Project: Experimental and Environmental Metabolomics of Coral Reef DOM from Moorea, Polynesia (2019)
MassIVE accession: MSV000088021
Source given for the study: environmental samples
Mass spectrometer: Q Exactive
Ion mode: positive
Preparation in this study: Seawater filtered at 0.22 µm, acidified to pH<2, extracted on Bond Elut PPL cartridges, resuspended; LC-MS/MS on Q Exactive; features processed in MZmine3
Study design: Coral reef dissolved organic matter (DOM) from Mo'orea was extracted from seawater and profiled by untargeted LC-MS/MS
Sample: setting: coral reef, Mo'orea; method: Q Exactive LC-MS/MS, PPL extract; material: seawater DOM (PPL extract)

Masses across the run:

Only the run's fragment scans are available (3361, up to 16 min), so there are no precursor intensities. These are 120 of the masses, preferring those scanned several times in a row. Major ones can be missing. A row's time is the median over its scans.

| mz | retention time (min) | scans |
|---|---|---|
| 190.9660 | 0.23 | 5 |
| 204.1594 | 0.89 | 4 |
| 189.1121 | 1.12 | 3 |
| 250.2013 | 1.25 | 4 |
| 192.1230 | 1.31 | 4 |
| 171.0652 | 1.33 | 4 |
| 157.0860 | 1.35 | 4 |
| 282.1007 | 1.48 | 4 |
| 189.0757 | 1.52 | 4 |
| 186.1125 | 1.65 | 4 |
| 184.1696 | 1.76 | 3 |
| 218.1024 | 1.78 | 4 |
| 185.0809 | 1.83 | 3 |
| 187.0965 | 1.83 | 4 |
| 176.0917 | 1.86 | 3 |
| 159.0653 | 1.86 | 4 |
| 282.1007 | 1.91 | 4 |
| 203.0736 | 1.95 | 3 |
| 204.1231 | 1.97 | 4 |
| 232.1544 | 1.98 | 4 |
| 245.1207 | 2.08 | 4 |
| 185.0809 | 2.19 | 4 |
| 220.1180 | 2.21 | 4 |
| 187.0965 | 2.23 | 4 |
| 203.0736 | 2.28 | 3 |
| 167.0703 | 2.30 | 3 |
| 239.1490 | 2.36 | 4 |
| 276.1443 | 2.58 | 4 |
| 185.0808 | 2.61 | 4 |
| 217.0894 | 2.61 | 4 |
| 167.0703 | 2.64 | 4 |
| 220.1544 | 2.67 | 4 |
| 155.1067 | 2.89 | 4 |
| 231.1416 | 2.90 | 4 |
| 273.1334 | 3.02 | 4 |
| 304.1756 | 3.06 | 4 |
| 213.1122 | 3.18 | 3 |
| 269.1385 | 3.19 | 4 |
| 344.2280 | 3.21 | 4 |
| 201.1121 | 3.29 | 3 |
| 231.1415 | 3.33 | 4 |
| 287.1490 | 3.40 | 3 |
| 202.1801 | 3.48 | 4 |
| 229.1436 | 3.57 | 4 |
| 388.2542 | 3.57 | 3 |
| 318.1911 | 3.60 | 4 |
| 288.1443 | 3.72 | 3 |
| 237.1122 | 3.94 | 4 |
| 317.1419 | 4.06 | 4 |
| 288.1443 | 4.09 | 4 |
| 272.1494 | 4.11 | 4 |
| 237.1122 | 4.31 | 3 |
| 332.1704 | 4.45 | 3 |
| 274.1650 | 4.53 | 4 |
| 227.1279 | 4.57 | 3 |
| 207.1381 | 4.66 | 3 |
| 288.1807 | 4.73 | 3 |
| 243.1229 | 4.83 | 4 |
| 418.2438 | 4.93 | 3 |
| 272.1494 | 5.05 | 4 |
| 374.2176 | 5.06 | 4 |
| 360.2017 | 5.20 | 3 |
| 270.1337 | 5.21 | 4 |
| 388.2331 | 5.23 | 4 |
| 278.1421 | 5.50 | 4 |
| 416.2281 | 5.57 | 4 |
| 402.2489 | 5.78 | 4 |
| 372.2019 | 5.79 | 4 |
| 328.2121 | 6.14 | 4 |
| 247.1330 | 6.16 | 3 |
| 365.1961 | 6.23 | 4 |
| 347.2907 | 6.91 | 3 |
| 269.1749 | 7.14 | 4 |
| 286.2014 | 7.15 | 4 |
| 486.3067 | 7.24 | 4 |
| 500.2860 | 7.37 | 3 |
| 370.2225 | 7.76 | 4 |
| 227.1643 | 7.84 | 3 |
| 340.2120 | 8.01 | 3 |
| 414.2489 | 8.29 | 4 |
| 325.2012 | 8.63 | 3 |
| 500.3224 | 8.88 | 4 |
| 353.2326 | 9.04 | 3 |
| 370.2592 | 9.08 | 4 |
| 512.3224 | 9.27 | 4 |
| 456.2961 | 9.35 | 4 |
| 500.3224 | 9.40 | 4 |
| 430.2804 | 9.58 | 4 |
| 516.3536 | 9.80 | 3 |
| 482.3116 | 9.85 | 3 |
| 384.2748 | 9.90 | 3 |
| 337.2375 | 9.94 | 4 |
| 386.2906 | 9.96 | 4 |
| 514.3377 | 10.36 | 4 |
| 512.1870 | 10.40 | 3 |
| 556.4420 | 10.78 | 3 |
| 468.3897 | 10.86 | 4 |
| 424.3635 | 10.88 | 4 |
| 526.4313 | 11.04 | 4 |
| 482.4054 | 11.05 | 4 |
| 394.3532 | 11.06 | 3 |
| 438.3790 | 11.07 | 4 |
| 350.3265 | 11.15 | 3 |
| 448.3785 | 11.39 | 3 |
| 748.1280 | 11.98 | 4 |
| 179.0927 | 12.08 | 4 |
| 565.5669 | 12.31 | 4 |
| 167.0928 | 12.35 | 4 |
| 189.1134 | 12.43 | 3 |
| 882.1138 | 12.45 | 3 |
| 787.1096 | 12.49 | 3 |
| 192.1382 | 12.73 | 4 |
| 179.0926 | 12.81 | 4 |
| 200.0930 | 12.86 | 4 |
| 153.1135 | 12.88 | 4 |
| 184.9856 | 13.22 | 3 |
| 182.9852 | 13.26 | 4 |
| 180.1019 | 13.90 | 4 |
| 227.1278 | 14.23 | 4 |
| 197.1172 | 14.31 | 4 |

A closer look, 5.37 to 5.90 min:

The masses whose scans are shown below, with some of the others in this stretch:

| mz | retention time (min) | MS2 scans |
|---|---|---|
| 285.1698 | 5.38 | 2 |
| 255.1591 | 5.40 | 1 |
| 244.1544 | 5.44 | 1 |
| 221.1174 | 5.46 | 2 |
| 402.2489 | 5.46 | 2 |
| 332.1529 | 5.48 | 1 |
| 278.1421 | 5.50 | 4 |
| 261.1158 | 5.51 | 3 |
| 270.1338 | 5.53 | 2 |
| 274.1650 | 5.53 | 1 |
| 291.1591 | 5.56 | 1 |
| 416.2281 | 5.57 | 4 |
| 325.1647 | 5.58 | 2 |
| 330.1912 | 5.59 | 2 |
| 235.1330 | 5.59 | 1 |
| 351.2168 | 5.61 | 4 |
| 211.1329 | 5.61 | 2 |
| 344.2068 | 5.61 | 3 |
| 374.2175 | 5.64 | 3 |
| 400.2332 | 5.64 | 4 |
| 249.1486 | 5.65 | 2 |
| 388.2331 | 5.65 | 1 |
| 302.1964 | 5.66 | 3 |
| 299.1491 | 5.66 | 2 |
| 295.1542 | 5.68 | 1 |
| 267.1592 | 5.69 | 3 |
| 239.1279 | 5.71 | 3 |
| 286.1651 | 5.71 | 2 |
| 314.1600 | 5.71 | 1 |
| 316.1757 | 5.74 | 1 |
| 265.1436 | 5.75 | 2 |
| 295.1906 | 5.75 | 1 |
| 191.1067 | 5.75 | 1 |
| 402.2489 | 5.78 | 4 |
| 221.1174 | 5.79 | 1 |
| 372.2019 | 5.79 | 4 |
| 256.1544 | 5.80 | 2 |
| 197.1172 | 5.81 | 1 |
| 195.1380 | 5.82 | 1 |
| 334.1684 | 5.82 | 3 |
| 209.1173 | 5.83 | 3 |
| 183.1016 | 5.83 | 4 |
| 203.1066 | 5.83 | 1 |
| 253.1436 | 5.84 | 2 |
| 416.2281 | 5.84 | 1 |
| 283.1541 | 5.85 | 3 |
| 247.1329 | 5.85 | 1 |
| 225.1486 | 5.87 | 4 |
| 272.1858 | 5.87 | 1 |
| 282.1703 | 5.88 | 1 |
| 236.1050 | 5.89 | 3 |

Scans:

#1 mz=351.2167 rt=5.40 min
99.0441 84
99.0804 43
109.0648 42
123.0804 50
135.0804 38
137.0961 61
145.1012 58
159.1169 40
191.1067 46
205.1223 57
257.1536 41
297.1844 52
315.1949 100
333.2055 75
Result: Ion formula C20H31O5+; adduct and structure open.
Fragment ions: m/z 333.2055 C20H29O4+; m/z 315.1949 C20H27O3+; m/z 297.1844 C20H25O2+; m/z 257.1536 C17H21O2+; m/z 205.1223 C13H17O2+; m/z 191.1067 C12H15O2+; m/z 159.1169 C12H15+; m/z 109.0648 C7H9O+; m/z 99.0804 C6H11O+; m/z 99.0441 C5H7O2+

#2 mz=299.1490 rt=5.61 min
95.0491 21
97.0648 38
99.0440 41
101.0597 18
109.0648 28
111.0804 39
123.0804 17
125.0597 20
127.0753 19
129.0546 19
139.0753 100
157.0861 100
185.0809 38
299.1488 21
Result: Ion formula C15H23O6+; adduct and structure open.
Fragment ions: m/z 299.1488 precursor; m/z 185.0809 C9H13O4+; m/z 157.0861 C8H13O3+; m/z 129.0546 C6H9O3+; m/z 111.0804 C7H11O+; m/z 109.0648 C7H9O+; m/z 101.0597 C5H9O2+; m/z 99.0440 C5H7O2+; m/z 97.0648 C6H9O+; m/z 95.0491 C6H7O+

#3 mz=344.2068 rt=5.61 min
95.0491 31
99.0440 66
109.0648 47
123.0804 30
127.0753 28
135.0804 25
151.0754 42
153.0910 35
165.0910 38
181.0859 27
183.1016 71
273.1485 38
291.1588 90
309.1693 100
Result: Likely formula C17H26O6 ([M+NH4]+, ion C17H30NO6+).
Fragment ions: m/z 309.1693 C17H25O5+; m/z 291.1588 C17H23O4+; m/z 273.1485 C17H21O3+; m/z 183.1016 C10H15O3+; m/z 181.0859 C10H13O3+; m/z 151.0754 C9H11O2+; m/z 109.0648 C7H9O+; m/z 99.0440 C5H7O2+; m/z 95.0491 C6H7O+

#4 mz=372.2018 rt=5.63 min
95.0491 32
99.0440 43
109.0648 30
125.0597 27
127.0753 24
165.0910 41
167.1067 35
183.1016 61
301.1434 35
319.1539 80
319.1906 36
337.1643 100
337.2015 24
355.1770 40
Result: Likely formula C18H26O7 ([M+NH4]+, ion C18H30NO7+).
Fragment ions: m/z 337.1643 C18H25O6+; m/z 319.1539 C18H23O5+; m/z 301.1434 C18H21O4+; m/z 183.1016 C10H15O3+; m/z 109.0648 C7H9O+; m/z 99.0440 C5H7O2+; m/z 95.0491 C6H7O+

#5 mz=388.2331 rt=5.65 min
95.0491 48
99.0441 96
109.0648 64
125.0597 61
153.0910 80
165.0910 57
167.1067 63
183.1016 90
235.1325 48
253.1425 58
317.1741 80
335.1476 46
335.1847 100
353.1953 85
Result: Likely formula C19H30O7 ([M+NH4]+, ion C19H34NO7+).
Fragment ions: m/z 353.1953 C19H29O6+; m/z 335.1847 C19H27O5+; m/z 317.1741 C19H25O4+; m/z 183.1016 C10H15O3+; m/z 109.0648 C7H9O+; m/z 99.0441 C5H7O2+; m/z 95.0491 C6H7O+

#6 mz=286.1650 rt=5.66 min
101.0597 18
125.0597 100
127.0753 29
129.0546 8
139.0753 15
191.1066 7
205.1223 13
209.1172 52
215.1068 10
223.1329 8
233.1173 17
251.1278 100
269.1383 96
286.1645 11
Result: Likely formula C14H20O5 ([M+NH4]+, ion C14H24NO5+).
Fragment ions: m/z 286.1645 precursor; m/z 269.1383 C14H21O5+; m/z 251.1278 C14H19O4+; m/z 233.1173 C14H17O3+; m/z 223.1329 C13H19O3+; m/z 215.1068 C14H15O2+; m/z 209.1172 C12H17O3+; m/z 205.1223 C13H17O2+; m/z 191.1066 C12H15O2+; m/z 129.0546 C6H9O3+; m/z 101.0597 C5H9O2+
Structure candidates for C14H20O5 [M+NH4]+, most likely first: CC1(C2CCC(C3(C)CCC(=O)O3)O2)CCC(=O)O1 (0.47); something else (0.53)

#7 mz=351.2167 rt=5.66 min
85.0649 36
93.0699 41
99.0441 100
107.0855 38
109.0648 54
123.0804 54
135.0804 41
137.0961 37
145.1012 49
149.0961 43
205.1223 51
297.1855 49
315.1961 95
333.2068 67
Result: Ion formula C20H31O5+; adduct and structure open.
Fragment ions: m/z 333.2068 C20H29O4+; m/z 315.1961 C20H27O3+; m/z 297.1855 C20H25O2+; m/z 205.1223 C13H17O2+; m/z 109.0648 C7H9O+; m/z 107.0855 C8H11+; m/z 99.0441 C5H7O2+; m/z 93.0699 C7H9+; m/z 85.0649 C5H9O+

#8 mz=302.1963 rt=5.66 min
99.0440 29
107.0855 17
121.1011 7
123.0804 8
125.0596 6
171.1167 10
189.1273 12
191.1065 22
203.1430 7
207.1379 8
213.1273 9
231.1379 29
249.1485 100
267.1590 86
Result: Likely formula C15H24O5 ([M+NH4]+, ion C15H28NO5+).
Fragment ions: m/z 267.1590 C15H23O4+; m/z 249.1485 C15H21O3+; m/z 231.1379 C15H19O2+; m/z 213.1273 C15H17O+; m/z 207.1379 C13H19O2+; m/z 203.1430 C14H19O+; m/z 191.1065 C12H15O2+; m/z 189.1273 C13H17O+; m/z 171.1167 C13H15+; m/z 107.0855 C8H11+; m/z 99.0440 C5H7O2+

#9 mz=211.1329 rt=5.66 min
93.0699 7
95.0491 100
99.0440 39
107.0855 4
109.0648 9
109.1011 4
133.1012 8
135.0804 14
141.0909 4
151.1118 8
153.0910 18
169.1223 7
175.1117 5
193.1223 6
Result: Ion formula C12H19O3+; adduct and structure open.
Fragment ions: m/z 193.1223 C12H17O2+; m/z 175.1117 C12H15O+; m/z 169.1223 C10H17O2+; m/z 151.1118 C10H15O+; m/z 141.0909 C8H13O2+; m/z 109.1011 C8H13+; m/z 109.0648 C7H9O+; m/z 99.0440 C5H7O2+; m/z 95.0491 C6H7O+; m/z 93.0699 C7H9+

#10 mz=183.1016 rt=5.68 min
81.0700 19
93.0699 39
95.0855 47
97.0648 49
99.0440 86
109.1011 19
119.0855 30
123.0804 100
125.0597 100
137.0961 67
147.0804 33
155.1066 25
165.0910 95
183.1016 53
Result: Ion formula C10H15O3+; adduct and structure open.
Fragment ions: m/z 183.1016 precursor; m/z 155.1066 C9H15O2+; m/z 147.0804 C10H11O+; m/z 119.0855 C9H11+; m/z 109.1011 C8H13+; m/z 99.0440 C5H7O2+; m/z 97.0648 C6H9O+; m/z 95.0855 C7H11+; m/z 93.0699 C7H9+; m/z 81.0700 C6H9+

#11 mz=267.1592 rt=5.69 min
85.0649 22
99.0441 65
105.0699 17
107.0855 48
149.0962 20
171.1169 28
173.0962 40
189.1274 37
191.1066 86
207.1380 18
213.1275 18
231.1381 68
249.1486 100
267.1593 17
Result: Ion formula C15H23O4+; adduct and structure open.
Fragment ions: m/z 267.1593 precursor; m/z 249.1486 C15H21O3+; m/z 231.1381 C15H19O2+; m/z 213.1275 C15H17O+; m/z 207.1380 C13H19O2+; m/z 191.1066 C12H15O2+; m/z 189.1274 C13H17O+; m/z 173.0962 C12H13O+; m/z 171.1169 C13H15+; m/z 107.0855 C8H11+; m/z 105.0699 C8H9+; m/z 99.0441 C5H7O2+; m/z 85.0649 C5H9O+

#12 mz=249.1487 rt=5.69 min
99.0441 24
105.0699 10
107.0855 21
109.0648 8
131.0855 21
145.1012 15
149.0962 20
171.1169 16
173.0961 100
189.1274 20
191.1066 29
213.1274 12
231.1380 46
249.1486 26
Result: Ion formula C15H21O3+; adduct and structure open.
Fragment ions: m/z 249.1486 precursor; m/z 231.1380 C15H19O2+; m/z 213.1274 C15H17O+; m/z 191.1066 C12H15O2+; m/z 189.1274 C13H17O+; m/z 173.0961 C12H13O+; m/z 171.1169 C13H15+; m/z 131.0855 C10H11+; m/z 109.0648 C7H9O+; m/z 107.0855 C8H11+; m/z 105.0699 C8H9+; m/z 99.0441 C5H7O2+

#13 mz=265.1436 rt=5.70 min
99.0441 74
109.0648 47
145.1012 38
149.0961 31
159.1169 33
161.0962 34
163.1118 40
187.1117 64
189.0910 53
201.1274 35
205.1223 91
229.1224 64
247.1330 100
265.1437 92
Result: Ion formula C15H21O4+; adduct and structure open.
Fragment ions: m/z 265.1437 precursor; m/z 247.1330 C15H19O3+; m/z 229.1224 C15H17O2+; m/z 205.1223 C13H17O2+; m/z 201.1274 C14H17O+; m/z 189.0910 C12H13O2+; m/z 187.1117 C13H15O+; m/z 163.1118 C11H15O+; m/z 161.0962 C11H13O+; m/z 159.1169 C12H15+; m/z 109.0648 C7H9O+; m/z 99.0441 C5H7O2+

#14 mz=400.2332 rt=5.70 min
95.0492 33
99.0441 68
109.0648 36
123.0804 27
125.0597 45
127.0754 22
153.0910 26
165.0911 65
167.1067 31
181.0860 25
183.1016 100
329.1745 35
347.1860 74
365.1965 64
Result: Likely formula C20H30O7 ([M+NH4]+, ion C20H34NO7+).
Fragment ions: m/z 365.1965 C20H29O6+; m/z 347.1860 C20H27O5+; m/z 329.1745 C20H25O4+; m/z 183.1016 C10H15O3+; m/z 181.0860 C10H13O3+; m/z 109.0648 C7H9O+; m/z 99.0441 C5H7O2+; m/z 95.0492 C6H7O+

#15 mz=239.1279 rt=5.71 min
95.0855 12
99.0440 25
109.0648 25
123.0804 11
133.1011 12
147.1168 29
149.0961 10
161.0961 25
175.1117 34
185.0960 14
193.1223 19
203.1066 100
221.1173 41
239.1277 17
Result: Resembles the [M+H-H2O]+ spectrum of artemisinin (CC1CCC2C(C)C(=O)OC3OC4(C)CCC1C32OO4, m/z 265.1434); the precursor differs by -C2H2. 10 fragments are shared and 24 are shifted. Ion formula C13H19O4+. Treat the relationship as a lead only.
Fragment ions: m/z 239.1277 precursor; m/z 221.1173 C13H17O3+; m/z 203.1066 C13H15O2+; m/z 193.1223 C12H17O2+; m/z 185.0960 C13H13O+; m/z 175.1117 C12H15O+; m/z 161.0961 C11H13O+; m/z 147.1168 C11H15+; m/z 109.0648 C7H9O+; m/z 99.0440 C5H7O2+; m/z 95.0855 C7H11+

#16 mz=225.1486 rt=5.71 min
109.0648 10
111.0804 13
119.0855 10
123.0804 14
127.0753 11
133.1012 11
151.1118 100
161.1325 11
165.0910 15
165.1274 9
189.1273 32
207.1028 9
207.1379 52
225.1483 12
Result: Likely formula C13H20O3 ([M+H]+, ion C13H21O3+).
Fragment ions: m/z 225.1483 precursor; m/z 207.1379 C13H19O2+; m/z 189.1273 C13H17O+; m/z 165.1274 C11H17O+; m/z 161.1325 C12H17+; m/z 151.1118 C10H15O+; m/z 119.0855 C9H11+; m/z 111.0804 C7H11O+; m/z 109.0648 C7H9O+

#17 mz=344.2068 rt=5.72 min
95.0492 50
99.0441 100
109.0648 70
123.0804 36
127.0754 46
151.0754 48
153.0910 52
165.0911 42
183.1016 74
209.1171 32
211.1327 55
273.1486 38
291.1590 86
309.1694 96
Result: Likely formula C17H26O6 ([M+NH4]+, ion C17H30NO6+).
Fragment ions: m/z 309.1694 C17H25O5+; m/z 291.1590 C17H23O4+; m/z 273.1486 C17H21O3+; m/z 211.1327 C12H19O3+; m/z 209.1171 C12H17O3+; m/z 183.1016 C10H15O3+; m/z 151.0754 C9H11O2+; m/z 109.0648 C7H9O+; m/z 99.0441 C5H7O2+; m/z 95.0492 C6H7O+

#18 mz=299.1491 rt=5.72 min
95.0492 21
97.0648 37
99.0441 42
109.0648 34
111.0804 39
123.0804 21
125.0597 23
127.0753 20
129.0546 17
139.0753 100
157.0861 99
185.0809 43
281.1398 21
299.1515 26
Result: Ion formula C15H23O6+; adduct and structure open.
Fragment ions: m/z 299.1515 precursor; m/z 185.0809 C9H13O4+; m/z 157.0861 C8H13O3+; m/z 129.0546 C6H9O3+; m/z 111.0804 C7H11O+; m/z 109.0648 C7H9O+; m/z 99.0441 C5H7O2+; m/z 97.0648 C6H9O+; m/z 95.0492 C6H7O+

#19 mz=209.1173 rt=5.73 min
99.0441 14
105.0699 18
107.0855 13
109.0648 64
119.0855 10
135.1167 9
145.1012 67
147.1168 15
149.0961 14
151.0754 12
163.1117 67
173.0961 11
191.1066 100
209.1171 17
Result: Ion formula C12H17O3+; adduct and structure open.
Fragment ions: m/z 209.1171 precursor; m/z 191.1066 C12H15O2+; m/z 173.0961 C12H13O+; m/z 163.1117 C11H15O+; m/z 151.0754 C9H11O2+; m/z 147.1168 C11H15+; m/z 135.1167 C10H15+; m/z 119.0855 C9H11+; m/z 109.0648 C7H9O+; m/z 107.0855 C8H11+; m/z 105.0699 C8H9+; m/z 99.0441 C5H7O2+

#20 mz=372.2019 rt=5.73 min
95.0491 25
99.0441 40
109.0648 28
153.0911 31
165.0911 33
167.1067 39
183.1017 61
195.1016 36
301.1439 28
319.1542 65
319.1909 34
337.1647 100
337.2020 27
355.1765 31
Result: Likely formula C18H26O7 ([M+NH4]+, ion C18H30NO7+).
Fragment ions: m/z 355.1765 C18H27O7+; m/z 337.1647 C18H25O6+; m/z 319.1542 C18H23O5+; m/z 301.1439 C18H21O4+; m/z 195.1016 C11H15O3+; m/z 183.1017 C10H15O3+; m/z 109.0648 C7H9O+; m/z 99.0441 C5H7O2+; m/z 95.0491 C6H7O+

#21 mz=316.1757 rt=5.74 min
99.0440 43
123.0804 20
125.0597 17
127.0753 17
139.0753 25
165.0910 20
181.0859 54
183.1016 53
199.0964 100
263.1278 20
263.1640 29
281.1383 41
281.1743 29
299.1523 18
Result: Likely formula C15H22O6 ([M+NH4]+, ion C15H26NO6+).
Fragment ions: m/z 281.1383 C15H21O5+; m/z 263.1278 C15H19O4+; m/z 199.0964 C10H15O4+; m/z 183.1016 C10H15O3+; m/z 181.0859 C10H13O3+; m/z 99.0440 C5H7O2+

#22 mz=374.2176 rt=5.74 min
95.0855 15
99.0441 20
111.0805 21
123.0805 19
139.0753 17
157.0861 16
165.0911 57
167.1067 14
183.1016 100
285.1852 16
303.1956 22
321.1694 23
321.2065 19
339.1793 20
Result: Likely formula C18H28O7 ([M+NH4]+, ion C18H32NO7+).
Fragment ions: m/z 339.1793 C18H27O6+; m/z 321.1694 C18H25O5+; m/z 183.1016 C10H15O3+; m/z 157.0861 C8H13O3+; m/z 111.0805 C7H11O+; m/z 99.0441 C5H7O2+; m/z 95.0855 C7H11+

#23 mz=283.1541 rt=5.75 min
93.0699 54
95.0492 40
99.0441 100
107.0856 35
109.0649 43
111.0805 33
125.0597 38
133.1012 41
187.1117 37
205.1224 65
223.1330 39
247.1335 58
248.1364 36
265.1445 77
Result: Ion formula C15H23O5+; adduct and structure open.
Fragment ions: m/z 265.1445 C15H21O4+; m/z 247.1335 C15H19O3+; m/z 223.1330 C13H19O3+; m/z 205.1224 C13H17O2+; m/z 187.1117 C13H15O+; m/z 111.0805 C7H11O+; m/z 109.0649 C7H9O+; m/z 107.0856 C8H11+; m/z 99.0441 C5H7O2+; m/z 95.0492 C6H7O+; m/z 93.0699 C7H9+

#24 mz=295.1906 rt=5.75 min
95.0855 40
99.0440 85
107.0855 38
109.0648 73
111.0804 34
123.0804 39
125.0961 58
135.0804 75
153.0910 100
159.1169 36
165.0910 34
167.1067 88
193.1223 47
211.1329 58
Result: Likely formula C17H26O4 ([M+H]+, ion C17H27O4+).
Fragment ions: m/z 211.1329 C12H19O3+; m/z 193.1223 C12H17O2+; m/z 159.1169 C12H15+; m/z 111.0804 C7H11O+; m/z 109.0648 C7H9O+; m/z 107.0855 C8H11+; m/z 99.0440 C5H7O2+; m/z 95.0855 C7H11+

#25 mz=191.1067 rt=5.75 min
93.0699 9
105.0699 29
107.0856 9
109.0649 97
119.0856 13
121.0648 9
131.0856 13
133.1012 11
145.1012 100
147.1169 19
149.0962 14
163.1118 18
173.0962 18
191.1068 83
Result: Ion formula C12H15O2+; adduct and structure open.
Fragment ions: m/z 191.1068 precursor; m/z 173.0962 C12H13O+; m/z 163.1118 C11H15O+; m/z 147.1169 C11H15+; m/z 131.0856 C10H11+; m/z 119.0856 C9H11+; m/z 109.0649 C7H9O+; m/z 107.0856 C8H11+; m/z 105.0699 C8H9+; m/z 93.0699 C7H9+

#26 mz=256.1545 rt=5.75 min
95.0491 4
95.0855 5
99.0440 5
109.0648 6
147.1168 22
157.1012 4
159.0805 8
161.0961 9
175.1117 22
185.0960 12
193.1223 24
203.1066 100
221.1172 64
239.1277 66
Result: Likely formula C13H18O4 ([M+NH4]+, ion C13H22NO4+).
Fragment ions: m/z 239.1277 C13H19O4+; m/z 221.1172 C13H17O3+; m/z 203.1066 C13H15O2+; m/z 193.1223 C12H17O2+; m/z 185.0960 C13H13O+; m/z 175.1117 C12H15O+; m/z 161.0961 C11H13O+; m/z 159.0805 C11H11O+; m/z 157.1012 C12H13+; m/z 147.1168 C11H15+; m/z 109.0648 C7H9O+; m/z 99.0440 C5H7O2+; m/z 95.0855 C7H11+; m/z 95.0491 C6H7O+
Structure candidates for C13H18O4 [M+NH4]+, most likely first: CC12CCC(O)(CC=CC3CC(=O)OC3C1)O2 (0.06); CC12CCC(=O)C(CCC(=O)O)C1CCC2=O (0.05); something else (0.89)

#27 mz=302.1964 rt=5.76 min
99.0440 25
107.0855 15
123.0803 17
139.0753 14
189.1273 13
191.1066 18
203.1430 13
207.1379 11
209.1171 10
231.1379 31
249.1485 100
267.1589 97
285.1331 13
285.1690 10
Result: Ion formula C15H28NO5+; adduct and structure open.
Fragment ions: m/z 285.1690 C15H25O5+; m/z 267.1589 C15H23O4+; m/z 249.1485 C15H21O3+; m/z 231.1379 C15H19O2+; m/z 209.1171 C12H17O3+; m/z 207.1379 C13H19O2+; m/z 203.1430 C14H19O+; m/z 191.1066 C12H15O2+; m/z 189.1273 C13H17O+; m/z 107.0855 C8H11+; m/z 99.0440 C5H7O2+

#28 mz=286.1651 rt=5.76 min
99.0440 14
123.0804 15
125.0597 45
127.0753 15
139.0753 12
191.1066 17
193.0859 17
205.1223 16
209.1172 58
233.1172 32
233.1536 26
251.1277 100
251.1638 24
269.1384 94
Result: Likely formula C14H20O5 ([M+NH4]+, ion C14H24NO5+).
Fragment ions: m/z 269.1384 C14H21O5+; m/z 251.1277 C14H19O4+; m/z 233.1172 C14H17O3+; m/z 209.1172 C12H17O3+; m/z 205.1223 C13H17O2+; m/z 193.0859 C11H13O3+; m/z 191.1066 C12H15O2+; m/z 99.0440 C5H7O2+
Structure candidates for C14H20O5 [M+NH4]+, most likely first: CC1(C2CCC(C3(C)CCC(=O)O3)O2)CCC(=O)O1 (0.47); something else (0.53)

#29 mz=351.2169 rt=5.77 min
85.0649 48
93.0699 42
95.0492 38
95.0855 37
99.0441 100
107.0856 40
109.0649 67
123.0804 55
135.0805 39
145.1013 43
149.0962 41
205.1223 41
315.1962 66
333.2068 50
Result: Ion formula C20H31O5+; adduct and structure open.
Fragment ions: m/z 333.2068 C20H29O4+; m/z 315.1962 C20H27O3+; m/z 205.1223 C13H17O2+; m/z 109.0649 C7H9O+; m/z 107.0856 C8H11+; m/z 99.0441 C5H7O2+; m/z 95.0855 C7H11+; m/z 95.0492 C6H7O+; m/z 93.0699 C7H9+; m/z 85.0649 C5H9O+

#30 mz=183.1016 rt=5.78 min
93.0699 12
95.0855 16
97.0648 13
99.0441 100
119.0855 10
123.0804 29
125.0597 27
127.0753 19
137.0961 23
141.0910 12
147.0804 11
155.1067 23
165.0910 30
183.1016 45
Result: Ion formula C10H15O3+; adduct and structure open. Possibly formed in the source.
Fragment ions: m/z 183.1016 precursor; m/z 155.1067 C9H15O2+; m/z 147.0804 C10H11O+; m/z 141.0910 C8H13O2+; m/z 119.0855 C9H11+; m/z 99.0441 C5H7O2+; m/z 97.0648 C6H9O+; m/z 95.0855 C7H11+; m/z 93.0699 C7H9+

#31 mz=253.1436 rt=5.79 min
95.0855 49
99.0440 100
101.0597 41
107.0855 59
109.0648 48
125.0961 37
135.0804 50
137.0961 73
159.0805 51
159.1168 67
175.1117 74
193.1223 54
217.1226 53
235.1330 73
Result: Ion formula C14H21O4+; adduct and structure open.
Fragment ions: m/z 235.1330 C14H19O3+; m/z 217.1226 C14H17O2+; m/z 193.1223 C12H17O2+; m/z 175.1117 C12H15O+; m/z 159.1168 C12H15+; m/z 159.0805 C11H11O+; m/z 109.0648 C7H9O+; m/z 107.0855 C8H11+; m/z 101.0597 C5H9O2+; m/z 99.0440 C5H7O2+; m/z 95.0855 C7H11+

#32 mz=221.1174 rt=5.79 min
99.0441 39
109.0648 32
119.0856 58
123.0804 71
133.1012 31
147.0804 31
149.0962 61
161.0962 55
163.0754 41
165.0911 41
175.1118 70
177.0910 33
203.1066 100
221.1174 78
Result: Appears at about the same time as scan 26, and the two masses fit one molecule, C13H18O4, as [M+NH4]+ there and [M+H-H2O]+ here. That would make the ion C13H17O3+.
Fragment ions: m/z 221.1174 precursor; m/z 203.1066 C13H15O2+; m/z 177.0910 C11H13O2+; m/z 175.1118 C12H15O+; m/z 163.0754 C10H11O2+; m/z 161.0962 C11H13O+; m/z 147.0804 C10H11O+; m/z 119.0856 C9H11+; m/z 109.0648 C7H9O+; m/z 99.0441 C5H7O2+

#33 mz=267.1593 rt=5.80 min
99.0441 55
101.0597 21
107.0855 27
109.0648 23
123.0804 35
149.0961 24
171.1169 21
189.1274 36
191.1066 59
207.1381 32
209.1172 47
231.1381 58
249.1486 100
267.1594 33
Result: Ion formula C15H23O4+; adduct and structure open.
Fragment ions: m/z 267.1594 precursor; m/z 249.1486 C15H21O3+; m/z 231.1381 C15H19O2+; m/z 209.1172 C12H17O3+; m/z 207.1381 C13H19O2+; m/z 191.1066 C12H15O2+; m/z 189.1274 C13H17O+; m/z 171.1169 C13H15+; m/z 109.0648 C7H9O+; m/z 107.0855 C8H11+; m/z 101.0597 C5H9O2+; m/z 99.0441 C5H7O2+

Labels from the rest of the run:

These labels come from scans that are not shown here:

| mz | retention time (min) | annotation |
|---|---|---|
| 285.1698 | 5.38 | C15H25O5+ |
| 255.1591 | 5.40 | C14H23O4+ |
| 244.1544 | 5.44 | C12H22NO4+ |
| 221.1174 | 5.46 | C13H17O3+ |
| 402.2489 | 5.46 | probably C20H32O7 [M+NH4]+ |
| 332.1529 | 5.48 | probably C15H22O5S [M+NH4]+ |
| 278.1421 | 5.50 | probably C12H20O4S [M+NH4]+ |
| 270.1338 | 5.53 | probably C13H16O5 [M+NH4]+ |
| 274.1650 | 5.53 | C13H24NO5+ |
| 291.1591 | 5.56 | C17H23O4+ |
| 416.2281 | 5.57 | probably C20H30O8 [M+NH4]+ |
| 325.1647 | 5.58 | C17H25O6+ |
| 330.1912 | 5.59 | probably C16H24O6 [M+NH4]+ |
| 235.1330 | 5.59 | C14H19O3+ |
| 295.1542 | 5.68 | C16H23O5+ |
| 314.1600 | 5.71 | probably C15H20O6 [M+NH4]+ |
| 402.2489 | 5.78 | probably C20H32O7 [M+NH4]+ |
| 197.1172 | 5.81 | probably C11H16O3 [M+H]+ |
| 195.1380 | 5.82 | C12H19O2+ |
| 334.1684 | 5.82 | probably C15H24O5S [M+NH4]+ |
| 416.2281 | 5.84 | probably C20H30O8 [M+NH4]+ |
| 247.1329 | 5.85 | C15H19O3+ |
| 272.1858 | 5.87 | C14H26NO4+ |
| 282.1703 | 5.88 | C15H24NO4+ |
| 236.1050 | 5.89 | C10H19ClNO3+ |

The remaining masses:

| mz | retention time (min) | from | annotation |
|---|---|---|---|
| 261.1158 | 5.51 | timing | probably [M+H]+ of the molecule that gives 278.1421 (C12H20O4S) |
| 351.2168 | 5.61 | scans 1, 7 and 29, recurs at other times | C20H31O5+ (perhaps background, or a peak's tail) |
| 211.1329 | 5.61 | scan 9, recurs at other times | C12H19O3+ (perhaps background, or a peak's tail) |
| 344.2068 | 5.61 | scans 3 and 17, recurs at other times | probably C17H26O6 [M+NH4]+ (perhaps background, or a peak's tail) |
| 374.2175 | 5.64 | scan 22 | probably C18H28O7 [M+NH4]+ |
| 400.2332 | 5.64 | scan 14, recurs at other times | probably C20H30O7 [M+NH4]+ (perhaps background, or a peak's tail) |
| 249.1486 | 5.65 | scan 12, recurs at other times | C15H21O3+ (perhaps background, or a peak's tail) |
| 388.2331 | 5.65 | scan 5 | probably C19H30O7 [M+NH4]+ |
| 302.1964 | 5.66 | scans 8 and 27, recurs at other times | probably C15H24O5 [M+NH4]+ (perhaps background, or a peak's tail) |
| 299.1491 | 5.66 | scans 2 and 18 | C15H23O6+ |
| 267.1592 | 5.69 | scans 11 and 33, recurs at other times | C15H23O4+ (perhaps background, or a peak's tail) |
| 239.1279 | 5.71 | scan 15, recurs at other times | C13H19O4+ (perhaps background, or a peak's tail) |
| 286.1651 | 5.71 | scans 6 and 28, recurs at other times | probably C14H20O5 [M+NH4]+ (perhaps background, or a peak's tail) |
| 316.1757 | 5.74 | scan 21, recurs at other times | probably C15H22O6 [M+NH4]+ (perhaps background, or a peak's tail) |
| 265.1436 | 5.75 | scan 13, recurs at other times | C15H21O4+ (perhaps background, or a peak's tail) |
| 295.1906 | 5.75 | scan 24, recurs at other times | probably C17H26O4 [M+H]+ (perhaps background, or a peak's tail) |
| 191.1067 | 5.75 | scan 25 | C12H15O2+ |
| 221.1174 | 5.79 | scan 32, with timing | probably [M+H-H2O]+ of the molecule that gives 256.1544 (C13H18O4) |
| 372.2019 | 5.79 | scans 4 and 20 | probably C18H26O7 [M+NH4]+ |
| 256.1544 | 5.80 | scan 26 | probably C13H18O4 [M+NH4]+ |
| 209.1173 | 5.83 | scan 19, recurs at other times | C12H17O3+ (perhaps background, or a peak's tail) |
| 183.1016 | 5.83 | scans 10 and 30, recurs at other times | C10H15O3+ (perhaps background, or a peak's tail) |
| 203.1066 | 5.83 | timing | probably [M+H-2H2O]+ of the molecule that gives 256.1544 (C13H18O4) |
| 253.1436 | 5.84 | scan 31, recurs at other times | C14H21O4+ (perhaps background, or a peak's tail) |
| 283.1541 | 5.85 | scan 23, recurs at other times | C15H23O5+ (perhaps background, or a peak's tail) |
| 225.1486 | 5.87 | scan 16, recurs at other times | probably C13H20O3 [M+H]+ (perhaps background, or a peak's tail) |

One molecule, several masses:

- At 5.50 min, 2 masses probably come from one molecule, C12H20O4S: 278.1421 [M+NH4]+ and 261.1158 [M+H]+.
- At 5.80 min, 3 masses probably come from one molecule, C13H18O4: 256.1544 [M+NH4]+, 221.1174 [M+H-H2O]+ and 203.1066 [M+H-2H2O]+.